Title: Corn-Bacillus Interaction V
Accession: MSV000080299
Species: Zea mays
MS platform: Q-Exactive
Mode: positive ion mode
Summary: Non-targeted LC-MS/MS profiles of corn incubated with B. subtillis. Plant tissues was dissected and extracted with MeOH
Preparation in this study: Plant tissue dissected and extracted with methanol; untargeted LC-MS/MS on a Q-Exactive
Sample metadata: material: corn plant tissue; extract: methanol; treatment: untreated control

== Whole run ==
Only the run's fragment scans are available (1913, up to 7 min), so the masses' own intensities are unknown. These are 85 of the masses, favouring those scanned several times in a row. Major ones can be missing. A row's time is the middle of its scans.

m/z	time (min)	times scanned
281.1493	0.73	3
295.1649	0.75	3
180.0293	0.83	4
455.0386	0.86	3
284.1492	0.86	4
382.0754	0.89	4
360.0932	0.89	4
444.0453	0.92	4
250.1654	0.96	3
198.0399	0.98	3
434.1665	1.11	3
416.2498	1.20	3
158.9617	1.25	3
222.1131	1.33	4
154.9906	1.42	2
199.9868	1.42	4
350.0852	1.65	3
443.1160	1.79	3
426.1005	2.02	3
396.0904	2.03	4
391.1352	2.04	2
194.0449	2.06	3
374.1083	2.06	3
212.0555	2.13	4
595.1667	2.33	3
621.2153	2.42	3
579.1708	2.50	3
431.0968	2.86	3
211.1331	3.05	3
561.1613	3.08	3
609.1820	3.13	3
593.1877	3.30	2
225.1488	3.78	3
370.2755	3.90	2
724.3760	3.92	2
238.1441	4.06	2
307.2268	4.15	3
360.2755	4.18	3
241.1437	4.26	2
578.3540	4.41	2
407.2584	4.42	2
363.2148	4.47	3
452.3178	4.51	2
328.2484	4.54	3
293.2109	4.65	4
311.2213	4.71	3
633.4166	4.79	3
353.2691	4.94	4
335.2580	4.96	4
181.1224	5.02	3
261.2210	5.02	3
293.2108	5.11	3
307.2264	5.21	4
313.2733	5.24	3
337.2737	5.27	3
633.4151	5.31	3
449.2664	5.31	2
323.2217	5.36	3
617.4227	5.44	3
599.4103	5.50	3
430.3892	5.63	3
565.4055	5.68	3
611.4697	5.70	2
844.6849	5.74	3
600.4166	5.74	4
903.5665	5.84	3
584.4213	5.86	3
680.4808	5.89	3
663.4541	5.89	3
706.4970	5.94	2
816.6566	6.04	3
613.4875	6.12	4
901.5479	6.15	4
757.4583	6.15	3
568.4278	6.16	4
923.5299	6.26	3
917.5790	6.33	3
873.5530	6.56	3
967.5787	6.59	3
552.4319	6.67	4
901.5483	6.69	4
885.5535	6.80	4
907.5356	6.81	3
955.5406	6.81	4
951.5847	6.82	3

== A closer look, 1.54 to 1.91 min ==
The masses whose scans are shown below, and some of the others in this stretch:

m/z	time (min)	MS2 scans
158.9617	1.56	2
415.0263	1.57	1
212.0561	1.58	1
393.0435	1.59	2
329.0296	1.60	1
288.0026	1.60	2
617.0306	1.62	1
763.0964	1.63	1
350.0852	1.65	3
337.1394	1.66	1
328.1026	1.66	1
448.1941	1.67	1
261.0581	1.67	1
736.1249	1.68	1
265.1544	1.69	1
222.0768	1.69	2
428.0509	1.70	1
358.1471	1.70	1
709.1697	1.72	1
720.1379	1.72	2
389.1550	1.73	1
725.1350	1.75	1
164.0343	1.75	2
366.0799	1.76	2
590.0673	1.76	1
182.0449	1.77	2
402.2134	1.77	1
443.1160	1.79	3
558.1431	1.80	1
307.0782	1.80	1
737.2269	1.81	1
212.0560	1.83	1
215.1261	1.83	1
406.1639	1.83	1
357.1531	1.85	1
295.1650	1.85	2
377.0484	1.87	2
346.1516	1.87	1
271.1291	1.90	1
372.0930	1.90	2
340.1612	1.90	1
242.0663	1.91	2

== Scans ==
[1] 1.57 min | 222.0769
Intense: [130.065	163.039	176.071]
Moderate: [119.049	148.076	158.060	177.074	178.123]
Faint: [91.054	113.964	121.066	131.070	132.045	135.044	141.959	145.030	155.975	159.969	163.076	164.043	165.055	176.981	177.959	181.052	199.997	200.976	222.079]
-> Likely formula C11H11NO4 ([M+H]+, ion C11H12NO4+).
Assigned peaks: 91.054 C7H7+ loss of C4H5NO4; 119.049 C8H7O+ loss of C3H5NO3; 130.065 C9H8N+ loss of C2H4O4; 132.045 C8H6NO+ loss of C3H6O3; 135.044 C8H7O2+ loss of C3H5NO2; 148.076 C9H10NO+ loss of C2H2O3; 158.060 C10H8NO+ loss of CH2O2 + H2O; 163.039 C9H7O3+ loss of C2H5NO; 163.076 C10H11O2+ loss of CHNO2; 165.055 C9H9O3+ loss of C2H3NO; 176.071 C10H10NO2+ loss of CH2O2

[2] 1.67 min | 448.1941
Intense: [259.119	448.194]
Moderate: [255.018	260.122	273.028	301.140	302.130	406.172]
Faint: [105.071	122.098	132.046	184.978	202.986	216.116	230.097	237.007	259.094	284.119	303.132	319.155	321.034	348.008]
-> Best ion formula, uncertain: C19H26N7O6+.
Assigned peaks: 273.028 C13H7NO6+•; 406.172 C18H24N5O6+ loss of CH2N2; 448.194 precursor

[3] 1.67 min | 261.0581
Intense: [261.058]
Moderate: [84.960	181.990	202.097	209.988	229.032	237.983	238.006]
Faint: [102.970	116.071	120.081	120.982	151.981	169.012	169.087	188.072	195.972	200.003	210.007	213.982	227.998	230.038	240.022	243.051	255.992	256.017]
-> Reads as calcium adduct ion (CaC8H17N2O3S+).

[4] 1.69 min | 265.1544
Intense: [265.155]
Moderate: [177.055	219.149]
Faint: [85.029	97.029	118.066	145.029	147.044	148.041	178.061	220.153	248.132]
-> [M+H]+ of C14H20N2O3, probably Feruloylputrescine, COc1cc(C=CC(=O)NCCCCN)ccc1O.
Assigned peaks: 85.029 C4H5O2+ loss of C10H16N2O; 97.029 C5H5O2+ loss of C9H16N2O; 145.029 C9H5O2+; 147.044 C9H7O2+ coumaroyl acylium; 177.055 C10H9O3+ feruloyl acylium; 219.149 C13H19N2O+ loss of CH2O2; 265.155 precursor
Possible structures for C14H20N2O3 [M+H]+ (probability): Feruloylputrescine, COc1cc(C=CC(=O)NCCCCN)ccc1O 0.75; none of these 0.25

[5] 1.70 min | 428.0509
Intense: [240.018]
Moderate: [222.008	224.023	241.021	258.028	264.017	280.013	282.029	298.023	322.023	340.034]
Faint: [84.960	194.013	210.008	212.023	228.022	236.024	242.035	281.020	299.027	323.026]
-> Ranked ion formulas (unconfirmed): C13H20NO11P2+, score 0.13.

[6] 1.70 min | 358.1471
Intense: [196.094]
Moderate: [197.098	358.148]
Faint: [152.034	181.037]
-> Ranked ion formulas (unconfirmed): C14H25NNaO8+, score 0.24. Neutral losses: C6H10O5 to 196.094.

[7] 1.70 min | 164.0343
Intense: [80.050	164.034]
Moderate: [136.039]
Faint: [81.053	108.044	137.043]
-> Ion formula C8H6NO3+; adduct and structure open.
Assigned peaks: 80.050 C5H6N+ loss of C3O3; 108.044 C6H6NO+ loss of C2O2; 136.039 C7H6NO2+ loss of CO; 164.034 precursor

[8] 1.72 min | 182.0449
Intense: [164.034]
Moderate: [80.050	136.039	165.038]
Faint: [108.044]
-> Ion formula C8H8NO4+; adduct and structure open.
Assigned peaks: 80.050 C5H6N+ loss of C3H2O4; 108.044 C6H6NO+ loss of C2H2O3; 136.039 C7H6NO2+ loss of CH2O2; 164.034 C8H6NO3+ loss of H2O

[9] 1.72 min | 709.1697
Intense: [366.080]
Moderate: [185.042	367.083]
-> Best ion formula, uncertain: C28H34N2NaO18+.
Assigned peaks: 185.042 C6H10NaO5+; 366.080 C14H17NNaO9+

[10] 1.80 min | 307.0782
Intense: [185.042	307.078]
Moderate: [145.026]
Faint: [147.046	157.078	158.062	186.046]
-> Tentatively Benzoyl-beta-D-glucoside, O=C(OC1OC(CO)C(O)C(O)C1O)c1ccccc1 or a related isomer (C13H16O7, [M+Na]+). This ion alone may not settle the call.
Assigned peaks: 145.026 C7H6NaO2+ loss of C6H10O5; 185.042 C6H10NaO5+ loss of C7H6O2; 307.078 precursor

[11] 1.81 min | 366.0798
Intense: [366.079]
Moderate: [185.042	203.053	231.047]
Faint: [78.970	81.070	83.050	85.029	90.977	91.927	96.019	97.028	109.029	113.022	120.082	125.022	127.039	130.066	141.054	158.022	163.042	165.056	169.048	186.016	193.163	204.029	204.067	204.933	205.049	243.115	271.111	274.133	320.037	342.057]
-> Likely formula C14H17NO9 ([M+Na]+, ion C14H17NNaO9+).
Assigned peaks: 81.070 C6H9+; 83.050 C5H7O+; 85.029 C4H5O2+; 97.028 C5H5O2+; 109.029 C6H5O2+; 113.022 C3H6NaO3+; 125.022 C6H5O3+; 127.039 C6H7O3+; 185.042 C6H10NaO5+ loss of C8H7NO4; 186.016 C8H5NNaO3+ loss of C6H12O6; 203.053 C6H12NaO6+ loss of C8H5NO3; 204.029 C10H6NO4+; 204.067 C11H10NO3+ loss of C3H7NaO6; 205.049 C11H9O4+ loss of C3H8NNaO5; 231.047 C7H12NaO7+ loss of C7H5NO2; 320.037 C12H11NNaO8+ loss of C2H6O; 366.079 precursor

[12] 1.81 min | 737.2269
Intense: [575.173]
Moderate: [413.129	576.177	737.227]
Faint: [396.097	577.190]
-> Likely formula C32H42O18 ([M+Na]+, ion C32H42NaO18+).
Assigned peaks: 575.173 C26H32NaO13+ loss of C6H10O5; 737.227 precursor

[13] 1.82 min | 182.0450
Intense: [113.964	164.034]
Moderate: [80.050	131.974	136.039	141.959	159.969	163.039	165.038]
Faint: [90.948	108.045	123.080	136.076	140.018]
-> Likely formula C8H7NO4 ([M+H]+, ion C8H8NO4+). Some main peaks are unassigned, so the spectrum may be mixed.

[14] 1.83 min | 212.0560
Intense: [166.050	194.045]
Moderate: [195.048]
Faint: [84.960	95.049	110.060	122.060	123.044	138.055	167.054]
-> Ion formula C9H10NO5+; adduct and structure open.
Assigned peaks: 95.049 C6H7O+ loss of C3H3NO4; 110.060 C6H8NO+ loss of C3H2O4; 122.060 C7H8NO+ loss of C2H2O4; 123.044 C7H7O2+ loss of C2H3NO3; 138.055 C7H8NO2+ loss of C2H2O3; 166.050 C8H8NO3+ loss of CH2O2; 194.045 C9H8NO4+ loss of H2O

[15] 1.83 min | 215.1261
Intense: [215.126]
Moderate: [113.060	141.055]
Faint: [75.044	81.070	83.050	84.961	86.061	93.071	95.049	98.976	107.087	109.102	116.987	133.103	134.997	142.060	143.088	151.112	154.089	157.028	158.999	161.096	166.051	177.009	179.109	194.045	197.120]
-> Best ion formula, uncertain: C9H20NaO4+. This ion alone may not settle the call.

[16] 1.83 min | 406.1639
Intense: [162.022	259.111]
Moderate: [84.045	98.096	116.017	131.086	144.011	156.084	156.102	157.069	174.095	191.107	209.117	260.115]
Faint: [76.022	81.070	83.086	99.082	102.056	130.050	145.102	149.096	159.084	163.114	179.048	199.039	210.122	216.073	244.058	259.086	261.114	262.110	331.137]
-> Likely formula C16H27N3O7S ([M+H]+, ion C16H28N3O7S+). A better scan would help confirm this.
Assigned peaks: 76.022 C2H6NS+; 81.070 C6H9+; 83.086 C6H11+; 84.045 C4H6NO+; 98.096 C6H12N+; 102.056 C4H8NO2+; 116.017 C4H6NOS+; 130.050 C5H8NO3+; 131.086 C10H11+; 144.011 C5H6NO2S+; 145.102 C11H13+; 149.096 C10H13O+; 156.084 C8H14NS+; 156.102 C8H14NO2+; 157.069 C8H13OS+; 159.084 C8H15OS+; 162.022 C5H8NO3S+; 174.095 C8H16NOS+; 191.107 C12H15O2+; 209.117 C12H17O3+ loss of C4H11N3O4S; 259.086 C8H19O7S+ loss of C8H9N3; 259.111 C11H19N2O3S+ loss of C5H9NO4; 262.110 C11H20NO4S+ loss of C5H8N2O3
Possible structures for C16H27N3O7S [M+H]+ (probability): CCCC(CC=O)SCC(NC(=O)CCC(N)C(=O)O)C(=O)NCC(=O)O 0.30; none of these 0.70

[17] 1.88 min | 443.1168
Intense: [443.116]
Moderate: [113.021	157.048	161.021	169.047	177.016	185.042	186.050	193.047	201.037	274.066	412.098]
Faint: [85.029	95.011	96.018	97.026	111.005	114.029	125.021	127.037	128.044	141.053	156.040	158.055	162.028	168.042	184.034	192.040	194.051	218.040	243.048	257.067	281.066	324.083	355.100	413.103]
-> Likely formula C17H24O12 ([M+Na]+, ion C17H24NaO12+).
Assigned peaks: 85.029 C4H5O2+; 97.026 C3H6NaO2+; 111.005 C3H4NaO3+; 113.021 C3H6NaO3+; 125.021 C4H6NaO3+; 127.037 C4H8NaO3+; 141.053 C5H10NaO3+; 157.048 C5H10NaO4+; 161.021 C7H6NaO3+; 162.028 C7H7NaO3+•; 168.042 C8H8O4+•; 169.047 C6H10NaO4+; 177.016 C7H6NaO4+; 185.042 C6H10NaO5+; 192.040 C8H9NaO4+•; 193.047 C8H10NaO4+; 201.037 C6H10NaO6+; 243.048 C8H12NaO7+; 281.066 C13H13O7+; 355.100 C14H20NaO9+ loss of C3H4O3; 412.098 C16H21NaO11+•; 443.116 precursor

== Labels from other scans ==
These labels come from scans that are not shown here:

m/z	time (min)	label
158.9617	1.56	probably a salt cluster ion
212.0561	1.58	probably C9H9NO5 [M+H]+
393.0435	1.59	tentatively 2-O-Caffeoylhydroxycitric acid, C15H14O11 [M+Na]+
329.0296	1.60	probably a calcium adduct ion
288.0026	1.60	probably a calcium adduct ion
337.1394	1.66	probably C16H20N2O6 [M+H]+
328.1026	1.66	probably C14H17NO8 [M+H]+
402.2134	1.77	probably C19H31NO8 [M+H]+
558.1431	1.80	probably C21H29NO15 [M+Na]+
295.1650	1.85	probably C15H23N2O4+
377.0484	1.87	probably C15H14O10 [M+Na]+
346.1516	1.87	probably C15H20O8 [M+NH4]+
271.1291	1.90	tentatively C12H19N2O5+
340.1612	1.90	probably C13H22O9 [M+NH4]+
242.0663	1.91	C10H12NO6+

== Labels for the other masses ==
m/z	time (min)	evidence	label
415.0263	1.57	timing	probably [M+2Na-H]+ of the molecule that gives 393.0435 (tentatively 2-O-Caffeoylhydroxycitric acid)
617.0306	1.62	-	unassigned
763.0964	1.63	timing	probably [2M+Na]+ of the molecule that gives 393.0435 (tentatively 2-O-Caffeoylhydroxycitric acid)
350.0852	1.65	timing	probably [M+Na]+ of the molecule that gives 328.1026 (C14H17NO8)
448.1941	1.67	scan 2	tentatively C19H26N7O6+
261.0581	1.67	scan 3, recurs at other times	probably a calcium adduct ion (perhaps background, or a peak's tail)
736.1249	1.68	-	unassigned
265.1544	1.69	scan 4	likely Feruloylputrescine, C14H20N2O3 [M+H]+
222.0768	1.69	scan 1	probably C11H11NO4 [M+H]+
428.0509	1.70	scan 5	unassigned
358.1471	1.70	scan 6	unassigned
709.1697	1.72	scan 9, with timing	probably [2M+Na]+ of the molecule that gives 366.0799 (C14H17NO9)
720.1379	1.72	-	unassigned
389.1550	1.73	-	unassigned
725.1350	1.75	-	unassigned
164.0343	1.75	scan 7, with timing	probably [M+H-H2O]+ of the molecule that gives 182.0449 (C8H7NO4)
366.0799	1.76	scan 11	probably C14H17NO9 [M+Na]+
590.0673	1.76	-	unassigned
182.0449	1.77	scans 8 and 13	probably C8H7NO4 [M+H]+ (the spectrum may be mixed)
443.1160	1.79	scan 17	probably C17H24O12 [M+Na]+
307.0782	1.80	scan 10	tentatively Benzoyl-beta-D-glucoside or an isomer, C13H16O7 [M+Na]+
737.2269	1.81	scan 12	probably C32H42O18 [M+Na]+
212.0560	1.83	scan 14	C9H10NO5+
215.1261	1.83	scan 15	tentatively C9H20NaO4+
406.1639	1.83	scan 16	probably C16H27N3O7S [M+H]+
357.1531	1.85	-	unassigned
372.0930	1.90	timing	probably [M+NH4]+ of the molecule that gives 377.0484 (C15H14O10)

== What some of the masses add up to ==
- At 1.59 min, 3 masses probably come from one molecule, tentatively 2-O-Caffeoylhydroxycitric acid (C15H14O11): 393.0435 [M+Na]+, 415.0263 [M+2Na-H]+ and 763.0964 [2M+Na]+.
- At 1.66 min, 2 masses probably come from one molecule, C14H17NO8: 328.1026 [M+H]+ and 350.0852 [M+Na]+.
- At 1.76 min, 2 masses probably come from one molecule, C14H17NO9: 366.0799 [M+Na]+ and 709.1697 [2M+Na]+.
- At 1.77 min, 2 masses probably come from one molecule, C8H7NO4: 182.0449 [M+H]+ and 164.0343 [M+H-H2O]+.
- At 1.87 min, 2 masses probably come from one molecule, C15H14O10: 377.0484 [M+Na]+ and 372.0930 [M+NH4]+.